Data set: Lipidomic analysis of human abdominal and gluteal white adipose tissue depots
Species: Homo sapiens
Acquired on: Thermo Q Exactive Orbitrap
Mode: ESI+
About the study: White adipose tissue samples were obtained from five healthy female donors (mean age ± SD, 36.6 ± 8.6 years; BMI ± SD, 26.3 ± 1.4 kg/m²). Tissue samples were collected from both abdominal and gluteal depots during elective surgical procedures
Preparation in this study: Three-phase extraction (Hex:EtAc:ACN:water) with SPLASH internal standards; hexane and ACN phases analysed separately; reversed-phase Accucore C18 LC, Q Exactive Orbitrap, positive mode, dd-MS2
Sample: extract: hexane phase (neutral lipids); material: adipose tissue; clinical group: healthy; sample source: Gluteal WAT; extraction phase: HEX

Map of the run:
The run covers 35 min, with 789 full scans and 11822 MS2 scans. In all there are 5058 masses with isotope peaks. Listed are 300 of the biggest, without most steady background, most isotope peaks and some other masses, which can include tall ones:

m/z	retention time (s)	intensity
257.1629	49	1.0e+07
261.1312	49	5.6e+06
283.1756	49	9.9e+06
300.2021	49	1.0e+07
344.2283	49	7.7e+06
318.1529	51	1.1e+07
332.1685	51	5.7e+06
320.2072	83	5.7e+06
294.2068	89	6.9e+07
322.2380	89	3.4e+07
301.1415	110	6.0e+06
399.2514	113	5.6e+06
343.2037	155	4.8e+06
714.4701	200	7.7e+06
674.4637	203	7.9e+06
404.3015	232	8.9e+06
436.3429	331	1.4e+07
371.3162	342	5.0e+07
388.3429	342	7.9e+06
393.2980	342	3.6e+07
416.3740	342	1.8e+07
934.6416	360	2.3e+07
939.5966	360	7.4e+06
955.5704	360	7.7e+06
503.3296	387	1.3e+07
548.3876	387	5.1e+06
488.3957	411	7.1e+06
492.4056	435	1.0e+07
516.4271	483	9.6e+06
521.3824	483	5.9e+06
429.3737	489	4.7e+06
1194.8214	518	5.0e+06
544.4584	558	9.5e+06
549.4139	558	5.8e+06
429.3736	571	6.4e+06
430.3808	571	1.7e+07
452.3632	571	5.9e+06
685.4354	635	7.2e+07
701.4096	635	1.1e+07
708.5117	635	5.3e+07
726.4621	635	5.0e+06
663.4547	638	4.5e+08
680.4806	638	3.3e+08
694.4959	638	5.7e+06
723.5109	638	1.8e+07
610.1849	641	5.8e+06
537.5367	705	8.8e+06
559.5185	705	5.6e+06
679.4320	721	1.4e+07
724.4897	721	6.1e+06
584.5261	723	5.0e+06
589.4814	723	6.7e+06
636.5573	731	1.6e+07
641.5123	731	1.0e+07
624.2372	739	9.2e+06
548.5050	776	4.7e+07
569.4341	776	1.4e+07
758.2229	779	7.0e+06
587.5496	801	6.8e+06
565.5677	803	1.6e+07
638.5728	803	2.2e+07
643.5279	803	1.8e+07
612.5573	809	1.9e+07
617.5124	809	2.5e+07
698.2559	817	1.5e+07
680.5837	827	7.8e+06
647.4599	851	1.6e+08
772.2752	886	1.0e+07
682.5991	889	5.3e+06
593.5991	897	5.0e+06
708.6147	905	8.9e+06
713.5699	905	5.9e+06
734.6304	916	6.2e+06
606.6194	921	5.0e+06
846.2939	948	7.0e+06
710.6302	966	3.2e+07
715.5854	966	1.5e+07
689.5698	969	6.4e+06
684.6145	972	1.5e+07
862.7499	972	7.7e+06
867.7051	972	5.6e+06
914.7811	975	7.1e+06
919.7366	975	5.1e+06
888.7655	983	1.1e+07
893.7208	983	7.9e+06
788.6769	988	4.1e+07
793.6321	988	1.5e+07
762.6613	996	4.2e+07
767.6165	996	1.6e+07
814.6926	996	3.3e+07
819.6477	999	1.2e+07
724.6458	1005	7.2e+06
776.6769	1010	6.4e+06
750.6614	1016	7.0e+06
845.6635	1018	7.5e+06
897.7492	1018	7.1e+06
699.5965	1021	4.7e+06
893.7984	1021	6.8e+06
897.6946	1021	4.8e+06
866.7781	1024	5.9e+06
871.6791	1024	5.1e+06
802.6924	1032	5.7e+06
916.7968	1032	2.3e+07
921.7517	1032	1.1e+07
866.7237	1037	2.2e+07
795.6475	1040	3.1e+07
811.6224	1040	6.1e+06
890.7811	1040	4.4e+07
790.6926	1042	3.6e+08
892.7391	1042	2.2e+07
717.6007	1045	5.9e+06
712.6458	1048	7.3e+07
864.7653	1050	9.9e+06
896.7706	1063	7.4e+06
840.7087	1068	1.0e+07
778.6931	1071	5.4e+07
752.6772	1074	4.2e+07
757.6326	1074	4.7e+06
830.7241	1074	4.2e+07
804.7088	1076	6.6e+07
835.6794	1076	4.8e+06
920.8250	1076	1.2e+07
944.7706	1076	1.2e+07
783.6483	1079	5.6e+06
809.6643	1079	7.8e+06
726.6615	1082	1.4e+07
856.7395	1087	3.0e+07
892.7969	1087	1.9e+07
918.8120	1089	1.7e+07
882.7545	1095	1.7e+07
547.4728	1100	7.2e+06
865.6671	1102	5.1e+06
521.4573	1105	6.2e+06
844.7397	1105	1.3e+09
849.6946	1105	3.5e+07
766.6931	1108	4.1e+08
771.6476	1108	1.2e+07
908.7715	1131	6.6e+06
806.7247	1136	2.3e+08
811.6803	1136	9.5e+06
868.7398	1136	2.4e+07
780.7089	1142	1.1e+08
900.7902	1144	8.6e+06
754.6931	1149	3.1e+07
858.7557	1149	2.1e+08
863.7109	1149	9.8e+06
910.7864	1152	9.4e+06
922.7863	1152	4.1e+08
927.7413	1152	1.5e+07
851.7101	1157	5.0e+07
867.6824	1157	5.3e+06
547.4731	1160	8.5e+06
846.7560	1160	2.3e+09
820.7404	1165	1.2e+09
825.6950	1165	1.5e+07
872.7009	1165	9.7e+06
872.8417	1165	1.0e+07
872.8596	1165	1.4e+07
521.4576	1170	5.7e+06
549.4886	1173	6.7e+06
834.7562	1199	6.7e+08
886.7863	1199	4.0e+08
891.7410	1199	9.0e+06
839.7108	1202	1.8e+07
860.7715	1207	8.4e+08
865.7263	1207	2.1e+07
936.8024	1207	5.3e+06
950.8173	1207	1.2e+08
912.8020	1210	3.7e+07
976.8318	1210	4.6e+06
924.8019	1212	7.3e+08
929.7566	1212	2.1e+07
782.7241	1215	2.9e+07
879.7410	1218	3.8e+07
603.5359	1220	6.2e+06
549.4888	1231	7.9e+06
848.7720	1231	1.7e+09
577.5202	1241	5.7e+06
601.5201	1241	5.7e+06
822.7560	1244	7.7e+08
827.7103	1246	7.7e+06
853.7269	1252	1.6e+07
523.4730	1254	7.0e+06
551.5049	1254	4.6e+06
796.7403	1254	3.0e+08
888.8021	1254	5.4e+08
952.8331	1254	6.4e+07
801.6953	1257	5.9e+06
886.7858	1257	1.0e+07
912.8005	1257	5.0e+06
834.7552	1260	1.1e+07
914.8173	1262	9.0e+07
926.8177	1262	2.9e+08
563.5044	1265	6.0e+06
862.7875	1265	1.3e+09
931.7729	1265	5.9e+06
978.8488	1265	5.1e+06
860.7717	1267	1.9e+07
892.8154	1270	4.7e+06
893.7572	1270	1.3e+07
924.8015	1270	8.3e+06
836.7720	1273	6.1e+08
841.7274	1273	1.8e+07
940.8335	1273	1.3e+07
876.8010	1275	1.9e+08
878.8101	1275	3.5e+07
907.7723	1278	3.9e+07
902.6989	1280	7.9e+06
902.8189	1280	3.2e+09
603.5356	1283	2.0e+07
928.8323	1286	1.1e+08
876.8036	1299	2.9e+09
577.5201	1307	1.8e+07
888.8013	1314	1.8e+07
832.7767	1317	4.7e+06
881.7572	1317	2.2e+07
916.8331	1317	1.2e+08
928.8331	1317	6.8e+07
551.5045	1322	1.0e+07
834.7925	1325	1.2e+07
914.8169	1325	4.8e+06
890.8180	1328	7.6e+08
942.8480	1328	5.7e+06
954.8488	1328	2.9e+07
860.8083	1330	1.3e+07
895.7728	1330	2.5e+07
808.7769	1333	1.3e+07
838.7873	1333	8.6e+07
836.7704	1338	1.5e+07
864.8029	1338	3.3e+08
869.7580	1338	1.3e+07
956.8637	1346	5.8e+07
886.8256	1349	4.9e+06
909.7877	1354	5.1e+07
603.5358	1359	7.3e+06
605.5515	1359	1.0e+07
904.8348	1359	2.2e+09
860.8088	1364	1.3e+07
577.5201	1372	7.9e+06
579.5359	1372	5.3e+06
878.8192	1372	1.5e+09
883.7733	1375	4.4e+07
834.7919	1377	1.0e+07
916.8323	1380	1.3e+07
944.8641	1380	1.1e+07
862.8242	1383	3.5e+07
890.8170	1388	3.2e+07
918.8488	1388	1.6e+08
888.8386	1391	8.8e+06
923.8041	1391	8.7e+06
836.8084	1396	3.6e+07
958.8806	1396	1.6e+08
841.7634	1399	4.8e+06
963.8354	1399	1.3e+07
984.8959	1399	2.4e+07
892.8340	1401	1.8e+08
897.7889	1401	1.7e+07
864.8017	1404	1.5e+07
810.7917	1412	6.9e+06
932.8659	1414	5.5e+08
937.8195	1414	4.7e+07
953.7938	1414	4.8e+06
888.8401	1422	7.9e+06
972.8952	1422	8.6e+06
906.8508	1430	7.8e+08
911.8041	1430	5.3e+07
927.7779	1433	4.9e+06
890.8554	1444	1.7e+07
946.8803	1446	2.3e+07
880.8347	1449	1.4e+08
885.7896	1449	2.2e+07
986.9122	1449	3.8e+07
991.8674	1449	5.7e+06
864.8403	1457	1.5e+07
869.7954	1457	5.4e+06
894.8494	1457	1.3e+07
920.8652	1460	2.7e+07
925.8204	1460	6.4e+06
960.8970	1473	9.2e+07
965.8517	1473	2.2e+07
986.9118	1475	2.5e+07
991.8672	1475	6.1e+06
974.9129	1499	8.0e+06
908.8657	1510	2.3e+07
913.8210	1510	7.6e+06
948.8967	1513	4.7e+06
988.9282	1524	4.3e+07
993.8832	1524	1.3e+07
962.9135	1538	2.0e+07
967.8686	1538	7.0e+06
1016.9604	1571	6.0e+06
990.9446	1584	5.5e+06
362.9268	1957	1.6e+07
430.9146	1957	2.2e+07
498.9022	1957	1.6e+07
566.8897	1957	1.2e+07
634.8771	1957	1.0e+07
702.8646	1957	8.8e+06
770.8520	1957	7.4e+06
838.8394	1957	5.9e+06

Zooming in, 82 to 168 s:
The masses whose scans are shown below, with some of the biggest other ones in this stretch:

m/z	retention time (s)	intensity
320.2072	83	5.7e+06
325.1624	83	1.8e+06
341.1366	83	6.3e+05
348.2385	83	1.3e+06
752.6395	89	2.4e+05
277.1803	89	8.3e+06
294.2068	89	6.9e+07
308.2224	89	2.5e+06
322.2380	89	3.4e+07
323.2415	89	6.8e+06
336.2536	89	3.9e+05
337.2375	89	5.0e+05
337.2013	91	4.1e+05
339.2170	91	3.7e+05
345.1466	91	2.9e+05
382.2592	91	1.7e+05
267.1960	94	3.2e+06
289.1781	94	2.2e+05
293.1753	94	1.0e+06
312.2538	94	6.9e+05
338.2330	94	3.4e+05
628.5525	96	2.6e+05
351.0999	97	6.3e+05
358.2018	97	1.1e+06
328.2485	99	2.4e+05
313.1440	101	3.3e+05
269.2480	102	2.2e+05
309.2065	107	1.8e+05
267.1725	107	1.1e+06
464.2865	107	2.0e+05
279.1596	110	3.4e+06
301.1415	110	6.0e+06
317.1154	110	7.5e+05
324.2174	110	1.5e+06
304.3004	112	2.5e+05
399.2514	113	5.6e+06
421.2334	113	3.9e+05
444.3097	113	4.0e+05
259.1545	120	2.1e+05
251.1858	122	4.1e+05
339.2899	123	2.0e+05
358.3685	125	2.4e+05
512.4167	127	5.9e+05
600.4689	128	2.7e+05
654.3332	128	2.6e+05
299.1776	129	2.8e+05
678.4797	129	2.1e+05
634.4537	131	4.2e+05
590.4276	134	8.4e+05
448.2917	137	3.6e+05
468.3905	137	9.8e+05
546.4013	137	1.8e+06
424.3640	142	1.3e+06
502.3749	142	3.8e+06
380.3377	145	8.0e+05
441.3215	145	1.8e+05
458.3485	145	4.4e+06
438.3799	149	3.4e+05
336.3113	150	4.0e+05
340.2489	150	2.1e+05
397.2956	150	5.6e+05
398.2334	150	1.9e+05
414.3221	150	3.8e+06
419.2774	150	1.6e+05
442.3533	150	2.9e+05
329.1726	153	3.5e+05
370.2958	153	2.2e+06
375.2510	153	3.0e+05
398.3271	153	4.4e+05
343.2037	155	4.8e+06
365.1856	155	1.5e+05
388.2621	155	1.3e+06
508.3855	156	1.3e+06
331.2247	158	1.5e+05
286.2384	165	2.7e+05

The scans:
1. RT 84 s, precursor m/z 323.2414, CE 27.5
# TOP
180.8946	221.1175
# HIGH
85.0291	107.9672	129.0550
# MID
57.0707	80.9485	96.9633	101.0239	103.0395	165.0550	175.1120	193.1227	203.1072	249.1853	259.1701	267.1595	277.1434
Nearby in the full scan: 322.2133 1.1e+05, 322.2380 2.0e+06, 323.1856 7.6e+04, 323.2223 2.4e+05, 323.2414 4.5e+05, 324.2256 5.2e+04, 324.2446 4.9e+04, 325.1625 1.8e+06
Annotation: Best ion formula, uncertain: C19H32NO3+. What was isolated is the M+1 isotope of that ion. (p = 0.61)

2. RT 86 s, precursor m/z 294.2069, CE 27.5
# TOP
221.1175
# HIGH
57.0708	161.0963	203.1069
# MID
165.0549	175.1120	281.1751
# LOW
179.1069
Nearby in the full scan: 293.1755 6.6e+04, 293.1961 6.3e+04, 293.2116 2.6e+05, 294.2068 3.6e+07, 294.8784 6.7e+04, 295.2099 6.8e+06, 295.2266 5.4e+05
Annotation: The ion is C17H28NO3+. (p = 1.00). Class: Benzene and substituted derivatives.
Peak formulas, by exact mass: 221.1175 C13H17O3+ (loss of C4H11N) | 175.1120 C12H15O+ (loss of C5H13NO2) | 165.0549 C9H9O3+ (loss of C8H19N) | 161.0963 C11H13O+ (loss of C6H15NO2) | 57.0708 C4H9+

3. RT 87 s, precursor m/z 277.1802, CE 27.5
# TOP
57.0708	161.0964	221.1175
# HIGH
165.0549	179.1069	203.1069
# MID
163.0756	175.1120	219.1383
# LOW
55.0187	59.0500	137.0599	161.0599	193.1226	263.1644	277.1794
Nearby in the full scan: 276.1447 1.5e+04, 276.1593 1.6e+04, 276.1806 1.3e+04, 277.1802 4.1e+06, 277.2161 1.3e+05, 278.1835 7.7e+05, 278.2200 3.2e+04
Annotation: The ion is C17H25O3+. (p = 1.00).
Peak formulas, by exact mass: 277.1794 C17H25O3+ (precursor) | 221.1175 C13H17O3+ (loss of C4H8) | 219.1383 C14H19O2+ (loss of C3H6O) | 203.1069 C13H15O2+ (loss of C4H10O) | 179.1069 C11H15O2+ (loss of C6H10O) | 175.1120 C12H15O+ (loss of C5H10O2) | 165.0549 C9H9O3+ (loss of C8H16) | 163.0756 C10H11O2+ (loss of C7H14O) | 161.0964 C11H13O+ (loss of C6H12O2) | 161.0599 C10H9O2+ (loss of C7H16O) | 57.0708 C4H9+
Candidates for C17H24O3 [M+H]+, with the chance of each: CC(C)(C)C1=CC(=CC(=O)CO)C=C(C(C)(C)C)C1=O (0.10) | not listed (0.90)

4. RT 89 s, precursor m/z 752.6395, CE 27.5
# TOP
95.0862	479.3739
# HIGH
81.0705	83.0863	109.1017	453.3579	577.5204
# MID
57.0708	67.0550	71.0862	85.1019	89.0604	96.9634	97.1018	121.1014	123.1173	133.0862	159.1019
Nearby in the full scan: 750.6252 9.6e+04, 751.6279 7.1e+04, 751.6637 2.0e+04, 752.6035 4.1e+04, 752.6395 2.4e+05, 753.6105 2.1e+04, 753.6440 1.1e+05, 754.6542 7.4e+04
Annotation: Best ion formula, uncertain: C45H86NO7+.
Peak formulas, by exact mass: 577.5204 C37H69O4+ (loss of C8H17NO3) | 479.3739 C29H51O5+ | 159.1019 C8H15O3+ | 109.1017 C8H13+ | 97.1018 C7H13+ | 95.0862 C7H11+ | 85.1019 C6H13+ | 83.0863 C6H11+ | 81.0705 C6H9+ | 71.0862 C5H11+ | 67.0550 C5H7+ | 57.0708 C4H9+

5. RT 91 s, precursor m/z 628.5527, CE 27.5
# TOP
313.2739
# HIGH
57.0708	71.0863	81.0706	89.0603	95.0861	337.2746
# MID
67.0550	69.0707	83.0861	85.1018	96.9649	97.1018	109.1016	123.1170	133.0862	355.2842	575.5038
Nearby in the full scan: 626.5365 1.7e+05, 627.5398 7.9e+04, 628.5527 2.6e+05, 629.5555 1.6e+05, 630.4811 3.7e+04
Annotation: The ion is C37H74NO6+. (p = 0.95).
Peak formulas, by exact mass: 337.2746 C21H37O3+ | 109.1016 C8H13+ | 97.1018 C7H13+ | 95.0861 C7H11+ | 85.1018 C6H13+ | 83.0861 C6H11+ | 81.0706 C6H9+ | 71.0863 C5H11+ | 69.0707 C5H9+ | 67.0550 C5H7+ | 57.0708 C4H9+

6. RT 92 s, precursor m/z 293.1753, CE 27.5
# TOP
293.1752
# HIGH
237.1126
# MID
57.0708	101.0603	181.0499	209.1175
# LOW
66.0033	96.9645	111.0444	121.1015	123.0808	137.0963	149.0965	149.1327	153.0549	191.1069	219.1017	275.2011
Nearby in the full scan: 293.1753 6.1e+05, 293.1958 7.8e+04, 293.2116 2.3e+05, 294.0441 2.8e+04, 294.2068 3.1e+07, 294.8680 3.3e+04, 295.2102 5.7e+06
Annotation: Likely formula C17H24O4 ([M+H]+, ion C17H25O4+). (p = 0.82).
Peak formulas, by exact mass: 293.1752 C17H25O4+ (precursor) | 237.1126 C13H17O4+ (loss of C4H8) | 219.1017 C13H15O3+ (loss of C4H10O) | 209.1175 C12H17O3+ (loss of C5H8O) | 191.1069 C12H15O2+ (loss of C5H10O2) | 181.0499 C9H9O4+ (loss of C8H16) | 153.0549 C8H9O3+ (loss of C9H16O) | 149.0965 C10H13O+ (loss of C7H12O3) | 137.0963 C9H13O+ (loss of C8H12O3) | 123.0808 C8H11O+ (loss of C9H14O3) | 111.0444 C6H7O2+ (loss of C11H18O2) | 101.0603 C5H9O2+ (loss of C12H16O2) | 57.0708 C4H9+

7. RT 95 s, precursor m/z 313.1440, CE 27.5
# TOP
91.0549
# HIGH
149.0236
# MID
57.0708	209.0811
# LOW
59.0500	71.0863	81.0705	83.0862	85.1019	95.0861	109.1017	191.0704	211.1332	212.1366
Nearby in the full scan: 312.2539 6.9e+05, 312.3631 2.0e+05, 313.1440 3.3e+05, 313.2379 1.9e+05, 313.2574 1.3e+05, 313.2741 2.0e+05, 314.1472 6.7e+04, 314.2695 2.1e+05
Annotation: Benzyl butyl phthalate, CCCCOC(=O)c1ccccc1C(=O)OCc1ccccc1 or a close isomer (C19H20O4, [M+H]+). (p = 0.91).
Peak formulas, by exact mass: 209.0811 C11H13O4+ (loss of C8H8) | 149.0236 C8H5O3+ (loss of C11H16O) | 95.0861 C7H11+ | 91.0549 C7H7+ | 71.0863 C5H11+ | 57.0708 C4H9+

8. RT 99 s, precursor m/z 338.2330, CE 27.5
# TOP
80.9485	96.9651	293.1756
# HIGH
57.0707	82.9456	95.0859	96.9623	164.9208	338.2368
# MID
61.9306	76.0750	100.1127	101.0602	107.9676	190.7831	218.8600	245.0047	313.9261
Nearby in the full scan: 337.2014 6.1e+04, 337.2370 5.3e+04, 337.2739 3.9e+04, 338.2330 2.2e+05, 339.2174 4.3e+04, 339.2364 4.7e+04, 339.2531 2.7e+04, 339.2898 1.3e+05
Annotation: Best ion formula, uncertain: C19H32NO4+. This scan alone may not settle the call. Much of the strong signal is not assigned to this ion.

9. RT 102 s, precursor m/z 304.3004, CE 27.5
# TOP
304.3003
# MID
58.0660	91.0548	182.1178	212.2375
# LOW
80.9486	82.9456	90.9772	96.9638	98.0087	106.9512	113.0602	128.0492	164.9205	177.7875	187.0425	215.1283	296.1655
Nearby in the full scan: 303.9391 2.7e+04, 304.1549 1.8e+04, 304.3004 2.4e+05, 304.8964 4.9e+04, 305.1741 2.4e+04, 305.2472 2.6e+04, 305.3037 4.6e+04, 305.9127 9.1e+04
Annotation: Tentatively Benzododecinium, CCCCCCCCCCCC[N+](C)(C)Cc1ccccc1 or a related isomer (C21H38N, [M]+). (p = 0.52). Class: Benzene and substituted derivatives. This scan alone may not settle the call.
Peak formulas, by exact mass: 304.3003 C21H38N+ (precursor) | 212.2375 C14H30N+ (loss of C7H8) | 91.0548 C7H7+ | 58.0660 C3H8N+

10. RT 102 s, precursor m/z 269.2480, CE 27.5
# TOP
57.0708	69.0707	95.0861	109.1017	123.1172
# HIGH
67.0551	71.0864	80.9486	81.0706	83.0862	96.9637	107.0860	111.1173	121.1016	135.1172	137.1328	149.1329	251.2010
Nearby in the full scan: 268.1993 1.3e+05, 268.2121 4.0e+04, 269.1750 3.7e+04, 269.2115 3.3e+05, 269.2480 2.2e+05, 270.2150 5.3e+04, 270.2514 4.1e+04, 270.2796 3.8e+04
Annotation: The ion is C17H33O2+. (p = 1.00).
Peak formulas, by exact mass: 111.1173 C8H15+ (loss of C9H18O2) | 109.1017 C8H13+ (loss of C9H20O2) | 107.0860 C8H11+ | 95.0861 C7H11+ (loss of C10H22O2) | 83.0862 C6H11+ (loss of C11H22O2) | 81.0706 C6H9+ (loss of C11H24O2) | 71.0864 C5H11+ (loss of C12H22O2) | 69.0707 C5H9+ | 67.0551 C5H7+ | 57.0708 C4H9+

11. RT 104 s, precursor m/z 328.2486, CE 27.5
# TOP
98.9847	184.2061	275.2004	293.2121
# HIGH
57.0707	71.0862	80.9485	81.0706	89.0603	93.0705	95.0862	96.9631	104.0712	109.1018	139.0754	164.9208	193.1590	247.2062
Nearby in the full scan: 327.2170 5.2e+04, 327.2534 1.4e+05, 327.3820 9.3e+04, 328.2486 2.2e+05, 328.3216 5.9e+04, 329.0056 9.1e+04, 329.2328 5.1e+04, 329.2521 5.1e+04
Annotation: Best ion formula, uncertain: C18H34NO4+. (p = 0.84) The spectrum may be mixed.
Peak formulas, by exact mass: 293.2121 C18H29O3+ (loss of H2O + NH3) | 247.2062 C17H27O+ | 193.1590 C13H21O+ (loss of C5H13NO3) | 184.2061 C12H26N+ (loss of C6H8O4) | 139.0754 C8H11O2+ (loss of C10H23NO2) | 109.1018 C8H13+ | 95.0862 C7H11+ | 93.0705 C7H9+ | 81.0706 C6H9+ | 71.0862 C5H11+ | 57.0707 C4H9+

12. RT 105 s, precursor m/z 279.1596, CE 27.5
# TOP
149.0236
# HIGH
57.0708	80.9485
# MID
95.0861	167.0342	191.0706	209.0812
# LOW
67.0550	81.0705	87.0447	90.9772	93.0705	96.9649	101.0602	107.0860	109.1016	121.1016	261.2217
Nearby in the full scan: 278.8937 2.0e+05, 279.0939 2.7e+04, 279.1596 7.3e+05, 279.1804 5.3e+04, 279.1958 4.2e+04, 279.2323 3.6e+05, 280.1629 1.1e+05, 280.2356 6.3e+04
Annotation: Likely formula C16H22O4 ([M+H]+, ion C16H23O4+). (p = 0.97). Class: Benzene and substituted derivatives.
Peak formulas, by exact mass: 209.0812 C11H13O4+ (loss of C5H10) | 191.0706 C11H11O3+ (loss of C5H12O) | 167.0342 C8H7O4+ (loss of C8H16) | 149.0236 C8H5O3+ (loss of C8H18O) | 95.0861 C7H11+ (loss of C9H12O4) | 81.0705 C6H9+ (loss of C10H14O4) | 67.0550 C5H7+ | 57.0708 C4H9+
Candidates for C16H22O4 [M+H]+, with the chance of each: 2-O-pentan-2-yl 1-O-propyl benzene-1,2-dicarboxylate, CCCOC(=O)c1ccccc1C(=O)OC(C)CCC (0.06) | Dibutyl phthalate, CCCCOC(=O)c1ccccc1C(=O)OCCCC (0.04) | Diisobutyl phthalate, CC(C)COC(=O)c1ccccc1C(=O)OCC(C)C (0.03) | not listed (0.87)

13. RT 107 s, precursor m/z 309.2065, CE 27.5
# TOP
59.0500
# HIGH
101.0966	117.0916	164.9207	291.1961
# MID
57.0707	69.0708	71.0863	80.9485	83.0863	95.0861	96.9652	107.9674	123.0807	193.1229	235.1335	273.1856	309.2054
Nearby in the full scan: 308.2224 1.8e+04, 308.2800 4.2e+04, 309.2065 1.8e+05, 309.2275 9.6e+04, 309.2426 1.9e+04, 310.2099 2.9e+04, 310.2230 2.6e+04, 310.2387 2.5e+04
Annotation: The ion is C18H29O4+. (p = 0.93).
Peak formulas, by exact mass: 309.2054 C18H29O4+ (precursor) | 291.1961 C18H27O3+ (loss of H2O) | 273.1856 C18H25O2+ (loss of 2 H2O) | 235.1335 C14H19O3+ (loss of C4H10O) | 193.1229 C12H17O2+ (loss of C6H12O2) | 123.0807 C8H11O+ (loss of C10H18O3) | 117.0916 C6H13O2+ (loss of C12H16O2) | 101.0966 C6H13O+ | 95.0861 C7H11+ | 83.0863 C6H11+ | 71.0863 C5H11+ | 69.0708 C5H9+ | 59.0500 C3H7O+ | 57.0707 C4H9+

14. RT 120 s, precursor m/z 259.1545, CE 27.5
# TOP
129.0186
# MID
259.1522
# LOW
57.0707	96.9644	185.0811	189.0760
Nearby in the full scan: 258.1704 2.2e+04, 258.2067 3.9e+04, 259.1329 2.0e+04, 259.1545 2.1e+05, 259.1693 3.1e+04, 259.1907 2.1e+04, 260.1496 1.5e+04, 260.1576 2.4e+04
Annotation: Likely formula C13H22O5 ([M+H]+, ion C13H23O5+). (p = 0.97).
Peak formulas, by exact mass: 259.1522 C13H23O5+ (precursor) | 185.0811 C9H13O4+ (loss of C4H10O) | 129.0186 C5H5O4+ (loss of C8H18O) | 57.0707 C4H9+
Candidates for C13H22O5 [M+H]+, with the chance of each: bis(2-methylpropyl) 3-oxopentanedioate, CC(C)COC(=O)CC(=O)CC(=O)OCC(C)C (0.09) | dibutyl 3-oxopentanedioate, CCCCOC(=O)CC(=O)CC(=O)OCCCC (0.08) | dibutyl 2-acetylpropanedioate, CCCCOC(=O)C(C(C)=O)C(=O)OCCCC (0.06) | bis(2-methylpropyl) 2-acetylpropanedioate, CC(=O)C(C(=O)OCC(C)C)C(=O)OCC(C)C (0.05) | not listed (0.72)

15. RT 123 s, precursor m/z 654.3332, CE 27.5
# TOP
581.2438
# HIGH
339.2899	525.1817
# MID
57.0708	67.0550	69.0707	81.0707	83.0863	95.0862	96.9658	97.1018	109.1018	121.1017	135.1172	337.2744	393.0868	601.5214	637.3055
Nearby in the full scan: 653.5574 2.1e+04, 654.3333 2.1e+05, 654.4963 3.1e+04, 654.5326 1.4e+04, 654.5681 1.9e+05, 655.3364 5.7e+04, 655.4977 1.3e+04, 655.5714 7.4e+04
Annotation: Best ion formula, uncertain: C33H54NO8P2+. The call may need more than this one scan. (p = 0.66) The spectrum may be mixed.
Peak formulas, by exact mass: 581.2438 C29H43O8P2+ (loss of C4H11N) | 525.1817 C25H35O8P2+ (loss of C8H19N) | 393.0868 C15H23O8P2+ | 339.2899 C21H39O3+ | 337.2744 C21H37O3+ | 109.1018 C8H13+ | 97.1018 C7H13+ | 95.0862 C7H11+ | 83.0863 C6H11+ | 81.0707 C6H9+ | 69.0707 C5H9+ | 67.0550 C5H7+ | 57.0708 C4H9+
Candidates for C33H50O8P2 [M+NH4]+, with the chance of each: CC(C)(C)c1ccc(OP2(=O)OCC3(CO2)COP(=O)(Oc2ccc(C(C)(C)C)cc2C(C)(C)C)OC3)c(C(C)(C)C)c1 (0.34) | not listed (0.66)

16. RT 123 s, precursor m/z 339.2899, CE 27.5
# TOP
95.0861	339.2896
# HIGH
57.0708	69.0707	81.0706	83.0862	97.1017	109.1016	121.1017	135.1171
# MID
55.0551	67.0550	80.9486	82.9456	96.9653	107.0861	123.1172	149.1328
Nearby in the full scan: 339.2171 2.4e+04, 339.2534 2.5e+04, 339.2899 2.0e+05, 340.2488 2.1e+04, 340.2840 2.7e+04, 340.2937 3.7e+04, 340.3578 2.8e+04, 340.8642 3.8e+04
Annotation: The ion is C21H39O3+. May be an in-source fragment. (p = 1.00).
Peak formulas, by exact mass: 339.2896 C21H39O3+ (precursor) | 109.1016 C8H13+ | 107.0861 C8H11+ | 97.1017 C7H13+ | 95.0861 C7H11+ | 83.0862 C6H11+ | 81.0706 C6H9+ | 69.0707 C5H9+ | 67.0550 C5H7+ | 57.0708 C4H9+ | 55.0551 C4H7+

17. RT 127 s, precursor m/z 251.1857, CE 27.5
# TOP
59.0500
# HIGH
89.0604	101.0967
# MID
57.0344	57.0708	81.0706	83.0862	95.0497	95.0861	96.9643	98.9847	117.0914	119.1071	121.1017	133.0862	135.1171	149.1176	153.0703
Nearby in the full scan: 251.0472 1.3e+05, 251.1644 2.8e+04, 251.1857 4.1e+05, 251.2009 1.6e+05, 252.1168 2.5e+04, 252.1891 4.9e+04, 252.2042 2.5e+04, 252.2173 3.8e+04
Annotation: Likely formula C12H26O5 ([M+H]+, ion C12H27O5+). (p = 0.97).
Peak formulas, by exact mass: 133.0862 C6H13O3+ (loss of C6H14O2) | 119.1071 C6H15O2+ (loss of C6H12O3) | 117.0914 C6H13O2+ (loss of C6H14O3) | 101.0967 C6H13O+ (loss of C6H14O4) | 95.0861 C7H11+ | 95.0497 C6H7O+ | 89.0604 C4H9O2+ (loss of C8H18O3) | 83.0862 C6H11+ | 81.0706 C6H9+ | 59.0500 C3H7O+ (loss of C9H20O4) | 57.0708 C4H9+ (loss of C8H18O5) | 57.0344 C3H5O+

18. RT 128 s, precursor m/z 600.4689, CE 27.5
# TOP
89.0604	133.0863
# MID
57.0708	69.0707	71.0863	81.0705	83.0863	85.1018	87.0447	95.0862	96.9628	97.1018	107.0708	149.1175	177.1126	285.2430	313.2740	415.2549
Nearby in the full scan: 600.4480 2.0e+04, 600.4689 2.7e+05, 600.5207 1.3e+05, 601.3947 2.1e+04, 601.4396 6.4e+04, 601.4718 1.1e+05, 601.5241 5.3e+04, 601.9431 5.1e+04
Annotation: [M+NH4]+ of C30H62O10; probably Polidocanol, CCCCCCCCCCCCOCCOCCOCCOCCOCCOCCOCCOCCOCCO or a near isomer. (p = 0.78).
Peak formulas, by exact mass: 415.2549 C18H39O10+ (loss of C12H27N) | 285.2430 C17H33O3+ | 177.1126 C8H17O4+ | 133.0863 C6H13O3+ | 107.0708 C4H11O3+ | 97.1018 C7H13+ | 95.0862 C7H11+ | 89.0604 C4H9O2+ | 87.0447 C4H7O2+ | 85.1018 C6H13+ | 83.0863 C6H11+ | 81.0705 C6H9+ | 71.0863 C5H11+ | 69.0707 C5H9+ | 57.0708 C4H9+

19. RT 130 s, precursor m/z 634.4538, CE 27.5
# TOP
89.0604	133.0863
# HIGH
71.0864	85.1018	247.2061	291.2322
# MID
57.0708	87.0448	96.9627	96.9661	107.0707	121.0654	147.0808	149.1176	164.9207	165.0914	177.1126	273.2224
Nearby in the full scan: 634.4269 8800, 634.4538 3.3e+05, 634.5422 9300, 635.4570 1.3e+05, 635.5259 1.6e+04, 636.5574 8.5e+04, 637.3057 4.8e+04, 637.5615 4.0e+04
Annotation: Formula C33H60O10, ion [M+NH4]+. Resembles Nonoxynol-9 (CCCCCCCCCc1ccc(OCCOCCOCCOCCOCCOCCOCCOCCOCCO)cc1) but not peak for peak; possibly an isomer.
Peak formulas, by exact mass: 291.2322 C19H31O2+ | 273.2224 C19H29O+ | 247.2061 C17H27O+ | 177.1126 C8H17O4+ | 165.0914 C10H13O2+ | 147.0808 C10H11O+ | 133.0863 C6H13O3+ | 121.0654 C8H9O+ | 107.0707 C4H11O3+ | 89.0604 C4H9O2+ | 87.0448 C4H7O2+ | 85.1018 C6H13+ | 71.0864 C5H11+ | 57.0708 C4H9+

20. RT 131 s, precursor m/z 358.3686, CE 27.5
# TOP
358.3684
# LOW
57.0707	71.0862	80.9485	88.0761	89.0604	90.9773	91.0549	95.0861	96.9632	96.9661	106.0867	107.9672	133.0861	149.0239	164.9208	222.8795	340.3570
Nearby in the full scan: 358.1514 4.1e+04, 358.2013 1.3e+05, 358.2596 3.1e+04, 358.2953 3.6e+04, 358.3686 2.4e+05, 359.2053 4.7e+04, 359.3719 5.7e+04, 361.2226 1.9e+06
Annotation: The ion is C22H48NO2+. The spectrum may be mixed.

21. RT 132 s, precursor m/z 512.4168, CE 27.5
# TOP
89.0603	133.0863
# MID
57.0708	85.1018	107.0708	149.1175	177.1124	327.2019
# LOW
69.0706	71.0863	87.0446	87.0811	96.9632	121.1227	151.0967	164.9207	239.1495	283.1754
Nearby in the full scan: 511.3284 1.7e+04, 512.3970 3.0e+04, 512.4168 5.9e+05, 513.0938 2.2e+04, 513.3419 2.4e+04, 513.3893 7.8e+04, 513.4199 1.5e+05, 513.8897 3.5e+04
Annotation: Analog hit: Polidocanol | CCCCCCCCCCCCOCCOCCOCCOCCOCCOCCOCCOCCOCCO | [M+NH4]+ | delta -88.0524 | -C4H8O2. Likely C26H54O8, observed as [M+NH4]+. The link is tentative.
Peak formulas, by exact mass: 327.2019 C14H31O8+ (loss of C12H27N) | 239.1495 C10H23O6+ | 177.1124 C8H17O4+ | 151.0967 C6H15O4+ | 133.0863 C6H13O3+ | 107.0708 C4H11O3+ | 89.0603 C4H9O2+ | 87.0446 C4H7O2+ | 85.1018 C6H13+ | 71.0863 C5H11+ | 69.0706 C5H9+ | 57.0708 C4H9+

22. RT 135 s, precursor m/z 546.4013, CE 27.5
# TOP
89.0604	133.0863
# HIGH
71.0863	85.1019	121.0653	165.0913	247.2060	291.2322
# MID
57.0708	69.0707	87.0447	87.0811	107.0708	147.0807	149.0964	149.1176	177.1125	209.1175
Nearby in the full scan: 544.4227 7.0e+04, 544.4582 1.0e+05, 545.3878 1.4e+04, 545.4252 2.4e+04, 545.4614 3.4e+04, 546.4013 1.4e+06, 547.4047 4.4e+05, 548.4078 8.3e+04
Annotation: Likely formula C29H52O8 ([M+NH4]+, ion C29H56NO8+). (p = 0.97). Class: Phenol ethers.
Peak formulas, by exact mass: 291.2322 C19H31O2+ | 247.2060 C17H27O+ | 209.1175 C12H17O3+ | 165.0913 C10H13O2+ | 149.0964 C10H13O+ | 147.0807 C10H11O+ | 121.0653 C8H9O+ | 107.0708 C4H11O3+ | 87.0811 C5H11O+ | 87.0447 C4H7O2+ | 85.1019 C6H13+ | 71.0863 C5H11+ | 69.0707 C5H9+ | 57.0708 C4H9+
Candidates for C29H52O8 [M+NH4]+, with the chance of each: CCCCCCCCCc1ccc(OCCOCCOCCOCCOCCOCCOCCO)cc1 (0.49) | CCCCCCC(C)(C)c1ccc(OCCOCCOCCOCCOCCOCCOCCO)cc1 (0.06) | CCC(C)CCC(CC)c1ccc(OCCOCCOCCOCCOCCOCCOCCO)cc1 (0.05) | CC(C)CCCCCCc1ccc(OCCOCCOCCOCCOCCOCCOCCO)cc1 (0.03) | not listed (0.37)

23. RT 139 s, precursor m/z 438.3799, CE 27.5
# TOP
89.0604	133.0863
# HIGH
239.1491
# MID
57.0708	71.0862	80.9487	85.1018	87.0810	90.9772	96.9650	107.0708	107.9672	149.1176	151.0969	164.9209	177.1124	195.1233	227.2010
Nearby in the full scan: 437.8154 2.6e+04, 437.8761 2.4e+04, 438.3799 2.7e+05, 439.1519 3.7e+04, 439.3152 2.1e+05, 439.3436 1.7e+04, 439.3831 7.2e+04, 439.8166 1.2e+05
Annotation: Likely formula C23H48O6 ([M+NH4]+, ion C23H52NO6+). (p = 0.89).
Peak formulas, by exact mass: 239.1491 C10H23O6+ (loss of C13H29N) | 227.2010 C14H27O2+ | 195.1233 C8H19O5+ | 151.0969 C6H15O4+ | 107.0708 C4H11O3+ | 87.0810 C5H11O+ | 85.1018 C6H13+ | 71.0862 C5H11+ | 57.0708 C4H9+
Candidates for C23H48O6 [M+NH4]+, with the chance of each: 2-[2-[2-[2-(2-tridecoxyethoxy)ethoxy]ethoxy]ethoxy]ethanol, CCCCCCCCCCCCCOCCOCCOCCOCCOCCO (0.45) | not listed (0.55)

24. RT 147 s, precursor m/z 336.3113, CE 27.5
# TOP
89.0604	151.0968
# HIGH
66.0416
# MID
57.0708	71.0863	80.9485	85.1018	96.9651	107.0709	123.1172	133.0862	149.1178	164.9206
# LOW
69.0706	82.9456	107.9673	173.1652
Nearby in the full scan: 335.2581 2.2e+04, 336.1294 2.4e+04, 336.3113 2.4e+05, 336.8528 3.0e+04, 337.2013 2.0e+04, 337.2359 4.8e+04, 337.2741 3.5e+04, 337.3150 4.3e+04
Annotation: [M+NH4]+ of C18H38O4; probably Triethylene Glycol Monododecyl Ether, CCCCCCCCCCCCOCCOCCOCCO or a near isomer. (p = 0.75).
Peak formulas, by exact mass: 151.0968 C6H15O4+ (loss of C12H27N) | 107.0709 C4H11O3+ | 85.1018 C6H13+ | 71.0863 C5H11+ | 69.0706 C5H9+ | 57.0708 C4H9+

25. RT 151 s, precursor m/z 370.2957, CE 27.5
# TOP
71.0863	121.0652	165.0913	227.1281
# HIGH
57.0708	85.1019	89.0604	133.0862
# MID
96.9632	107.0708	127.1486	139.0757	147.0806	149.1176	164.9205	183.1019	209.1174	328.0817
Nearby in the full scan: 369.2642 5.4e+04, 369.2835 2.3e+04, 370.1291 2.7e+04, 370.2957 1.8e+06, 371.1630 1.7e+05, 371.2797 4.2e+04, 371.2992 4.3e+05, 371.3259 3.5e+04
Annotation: Likely formula C21H36O4 ([M+NH4]+, ion C21H40NO4+). (p = 0.98).
Peak formulas, by exact mass: 227.1281 C12H19O4+ (loss of C9H21N) | 183.1019 C10H15O3+ (loss of C11H25NO) | 165.0913 C10H13O2+ | 147.0806 C10H11O+ | 139.0757 C8H11O2+ | 127.1486 C9H19+ | 121.0652 C8H9O+ | 107.0708 C4H11O3+ | 85.1019 C6H13+ | 71.0863 C5H11+ | 57.0708 C4H9+

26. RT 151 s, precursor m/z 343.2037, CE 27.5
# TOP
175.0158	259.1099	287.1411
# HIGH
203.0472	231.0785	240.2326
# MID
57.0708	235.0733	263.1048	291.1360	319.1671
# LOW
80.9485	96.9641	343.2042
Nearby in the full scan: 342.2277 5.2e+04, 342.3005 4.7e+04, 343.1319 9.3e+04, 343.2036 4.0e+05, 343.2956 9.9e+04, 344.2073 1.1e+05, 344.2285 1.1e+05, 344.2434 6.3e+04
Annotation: Likely formula C18H31O4P ([M+H]+, ion C18H32O4P+). (p = 0.97).
Peak formulas, by exact mass: 343.2042 C18H32O4P+ (precursor) | 287.1411 C14H24O4P+ (loss of C4H8) | 259.1099 C12H20O4P+ (loss of C6H12) | 231.0785 C10H16O4P+ (loss of C8H16) | 203.0472 C8H12O4P+ (loss of C10H20) | 175.0158 C6H8O4P+ (loss of C12H24) | 57.0708 C4H9+
Candidates for C18H31O4P [M+H]+, with the chance of each: (2,4-ditert-butylphenyl) diethyl phosphate, CCOP(=O)(OCC)Oc1ccc(C(C)(C)C)cc1C(C)(C)C (0.33) | 2,6-ditert-butyl-4-diethoxyphosphorylphenol, CCOP(=O)(OCC)c1cc(C(C)(C)C)c(O)c(C(C)(C)C)c1 (0.13) | not listed (0.54)

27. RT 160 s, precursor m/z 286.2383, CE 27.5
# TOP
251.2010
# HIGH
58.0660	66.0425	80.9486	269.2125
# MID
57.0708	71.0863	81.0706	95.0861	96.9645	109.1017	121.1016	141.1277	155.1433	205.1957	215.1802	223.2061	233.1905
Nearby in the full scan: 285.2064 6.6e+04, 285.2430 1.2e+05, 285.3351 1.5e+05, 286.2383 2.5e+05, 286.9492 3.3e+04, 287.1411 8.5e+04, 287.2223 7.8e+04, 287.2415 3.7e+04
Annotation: Best ion formula, uncertain: C16H32NO3+. (p = 0.87).
Peak formulas, by exact mass: 269.2125 C16H29O3+ (loss of NH3) | 251.2010 C16H27O2+ (loss of H2O + NH3) | 233.1905 C16H25O+ (loss of 2 H2O + NH3) | 223.2061 C15H27O+ (loss of CH5NO2) | 215.1802 C16H23+ | 205.1957 C15H25+ | 155.1433 C10H19O+ (loss of C6H13NO2) | 141.1277 C9H17O+ (loss of C7H15NO2) | 109.1017 C8H13+ (loss of C8H19NO3) | 95.0861 C7H11+ (loss of C9H21NO3) | 81.0706 C6H9+ | 71.0863 C5H11+ | 58.0660 C3H8N+ | 57.0708 C4H9+

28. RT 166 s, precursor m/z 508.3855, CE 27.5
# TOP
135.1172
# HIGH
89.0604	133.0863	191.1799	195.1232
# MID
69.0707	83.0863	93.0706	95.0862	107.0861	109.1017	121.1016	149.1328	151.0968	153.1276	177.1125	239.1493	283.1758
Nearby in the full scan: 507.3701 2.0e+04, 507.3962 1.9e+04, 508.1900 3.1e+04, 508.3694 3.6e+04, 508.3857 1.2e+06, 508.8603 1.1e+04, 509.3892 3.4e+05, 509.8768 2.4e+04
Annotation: Likely formula C26H50O8 ([M+NH4]+, ion C26H54NO8+). (p = 0.78).
Peak formulas, by exact mass: 283.1758 C12H27O7+ | 239.1493 C10H23O6+ | 195.1232 C8H19O5+ | 191.1799 C14H23+ | 177.1125 C8H17O4+ | 153.1276 C10H17O+ | 151.0968 C6H15O4+ | 133.0863 C6H13O3+ | 109.1017 C8H13+ | 107.0861 C8H11+ | 95.0862 C7H11+ | 93.0706 C7H9+ | 89.0604 C4H9O2+ | 83.0863 C6H11+ | 69.0707 C5H9+

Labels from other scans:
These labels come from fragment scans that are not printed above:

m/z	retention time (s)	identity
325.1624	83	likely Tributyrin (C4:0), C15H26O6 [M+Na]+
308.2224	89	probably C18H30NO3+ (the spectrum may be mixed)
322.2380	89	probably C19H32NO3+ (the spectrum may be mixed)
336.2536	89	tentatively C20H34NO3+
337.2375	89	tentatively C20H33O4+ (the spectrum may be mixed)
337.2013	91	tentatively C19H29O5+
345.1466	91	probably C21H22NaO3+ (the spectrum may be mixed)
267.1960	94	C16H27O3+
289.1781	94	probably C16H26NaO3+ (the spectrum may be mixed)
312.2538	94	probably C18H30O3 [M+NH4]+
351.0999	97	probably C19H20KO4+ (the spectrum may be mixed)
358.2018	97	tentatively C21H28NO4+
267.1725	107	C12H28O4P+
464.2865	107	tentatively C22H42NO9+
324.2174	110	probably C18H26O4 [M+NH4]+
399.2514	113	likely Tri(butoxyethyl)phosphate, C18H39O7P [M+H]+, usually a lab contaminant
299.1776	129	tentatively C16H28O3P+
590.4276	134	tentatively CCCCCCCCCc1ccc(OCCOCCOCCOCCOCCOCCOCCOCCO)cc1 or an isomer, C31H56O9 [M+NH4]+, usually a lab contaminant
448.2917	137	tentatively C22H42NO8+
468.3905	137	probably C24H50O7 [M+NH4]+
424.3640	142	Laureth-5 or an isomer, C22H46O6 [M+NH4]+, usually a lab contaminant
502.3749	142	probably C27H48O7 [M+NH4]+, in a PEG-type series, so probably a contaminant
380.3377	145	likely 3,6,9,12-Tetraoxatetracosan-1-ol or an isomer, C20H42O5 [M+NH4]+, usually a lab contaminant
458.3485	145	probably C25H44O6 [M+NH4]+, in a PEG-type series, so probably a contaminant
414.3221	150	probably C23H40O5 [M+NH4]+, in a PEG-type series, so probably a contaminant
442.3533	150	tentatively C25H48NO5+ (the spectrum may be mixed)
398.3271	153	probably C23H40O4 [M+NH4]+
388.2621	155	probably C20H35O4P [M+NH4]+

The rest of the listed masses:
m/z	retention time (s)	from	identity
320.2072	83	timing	probably [M+NH4]+ of the molecule that gives 325.1624 (likely Tributyrin (C4:0))
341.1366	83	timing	probably [M+K]+ of the molecule that gives 325.1624 (likely Tributyrin (C4:0))
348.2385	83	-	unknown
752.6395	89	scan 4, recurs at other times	tentatively C45H86NO7+ (perhaps background, or a peak's tail)
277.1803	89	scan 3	C17H25O3+
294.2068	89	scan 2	C17H28NO3+
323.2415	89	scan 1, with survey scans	probably an isotope peak of 322.2380
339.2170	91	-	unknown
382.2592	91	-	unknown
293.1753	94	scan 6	probably C17H24O4 [M+H]+
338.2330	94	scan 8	tentatively C19H32NO4+ (the spectrum may be mixed)
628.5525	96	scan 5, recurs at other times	C37H74NO6+ (perhaps background, or a peak's tail)
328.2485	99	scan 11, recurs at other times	tentatively C18H34NO4+ (the spectrum may be mixed) (perhaps background, or a peak's tail)
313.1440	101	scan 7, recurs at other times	Benzyl butyl phthalate or an isomer, C19H20O4 [M+H]+, usually a lab contaminant (perhaps background, or a peak's tail)
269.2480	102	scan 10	C17H33O2+
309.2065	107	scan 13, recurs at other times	C18H29O4+ (perhaps background, or a peak's tail)
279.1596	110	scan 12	probably C16H22O4 [M+H]+
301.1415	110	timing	probably [M+Na]+ of the molecule that gives 279.1596 (C16H22O4)
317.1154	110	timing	probably [M+K]+ of the molecule that gives 279.1596 (C16H22O4)
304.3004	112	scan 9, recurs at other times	tentatively Benzododecinium or an isomer, C21H38N [M]+, usually a lab contaminant (perhaps background, or a peak's tail)
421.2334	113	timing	probably [M+Na]+ of the molecule that gives 399.2514 (likely Tri(butoxyethyl)phosphate), usually a lab contaminant
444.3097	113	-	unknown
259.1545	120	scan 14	probably C13H22O5 [M+H]+
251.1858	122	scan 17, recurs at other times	probably C12H26O5 [M+H]+ (perhaps background, or a peak's tail)
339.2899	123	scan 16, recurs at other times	C21H39O3+ (perhaps background, or a peak's tail)
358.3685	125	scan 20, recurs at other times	probably C22H48NO2+ (the spectrum may be mixed) (perhaps background, or a peak's tail)
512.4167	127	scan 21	probably C26H54O8 [M+NH4]+
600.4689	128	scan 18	likely Polidocanol or an isomer, C30H62O10 [M+NH4]+, usually a lab contaminant
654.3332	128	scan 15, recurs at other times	tentatively C33H54NO8P2+ (the spectrum may be mixed) (perhaps background, or a peak's tail)
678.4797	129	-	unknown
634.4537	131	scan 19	tentatively Nonoxynol-9 or an isomer, C33H60O10 [M+NH4]+, usually a lab contaminant
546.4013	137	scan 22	probably C29H52O8 [M+NH4]+, in a PEG-type series, so probably a contaminant
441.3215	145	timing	probably [M+H]+ of the molecule that gives 458.3485 (C25H44O6), in a PEG-type series, so probably a contaminant
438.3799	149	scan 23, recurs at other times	probably C23H48O6 [M+NH4]+ (perhaps background, or a peak's tail)
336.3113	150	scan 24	likely Triethylene Glycol Monododecyl Ether or an isomer, C18H38O4 [M+NH4]+, usually a lab contaminant
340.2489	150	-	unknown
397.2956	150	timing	probably [M+H]+ of the molecule that gives 414.3221 (C23H40O5), in a PEG-type series, so probably a contaminant
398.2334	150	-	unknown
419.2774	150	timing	probably [M+Na]+ of the molecule that gives 414.3221 (C23H40O5), in a PEG-type series, so probably a contaminant
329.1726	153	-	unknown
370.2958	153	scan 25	probably C21H36O4 [M+NH4]+, in a PEG-type series, so probably a contaminant
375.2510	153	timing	probably [M+Na]+ of the molecule that gives 370.2958 (C21H36O4), in a PEG-type series, so probably a contaminant
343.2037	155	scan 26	probably C18H31O4P [M+H]+
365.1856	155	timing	probably [M+Na]+ of the molecule that gives 343.2037 (C18H31O4P)
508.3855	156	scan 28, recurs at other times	probably C26H50O8 [M+NH4]+ (perhaps background, or a peak's tail)
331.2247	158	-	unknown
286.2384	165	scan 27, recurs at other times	tentatively C16H32NO3+ (perhaps background, or a peak's tail)

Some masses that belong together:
- At 83 s, 3 masses probably come from one molecule, likely Tributyrin (C4:0) (C15H26O6): 325.1624 [M+Na]+, 320.2072 [M+NH4]+ and 341.1366 [M+K]+.
- At 110 s, 3 masses probably come from one molecule, C16H22O4: 279.1596 [M+H]+, 301.1415 [M+Na]+ and 317.1154 [M+K]+.
- At 113 s, 2 masses probably come from one molecule, likely Tri(butoxyethyl)phosphate (C18H39O7P), usually a lab contaminant: 399.2514 [M+H]+ and 421.2334 [M+Na]+.
- At 145 s, 2 masses probably come from one molecule, C25H44O6, in a PEG-type series, so probably a contaminant: 458.3485 [M+NH4]+ and 441.3215 [M+H]+.
- At 150 s, 3 masses probably come from one molecule, C23H40O5, in a PEG-type series, so probably a contaminant: 414.3221 [M+NH4]+, 397.2956 [M+H]+ and 419.2774 [M+Na]+.
- At 153 s, 2 masses probably come from one molecule, C21H36O4, in a PEG-type series, so probably a contaminant: 370.2958 [M+NH4]+ and 375.2510 [M+Na]+.
- At 155 s, 2 masses probably come from one molecule, C18H31O4P: 343.2037 [M+H]+ and 365.1856 [M+Na]+.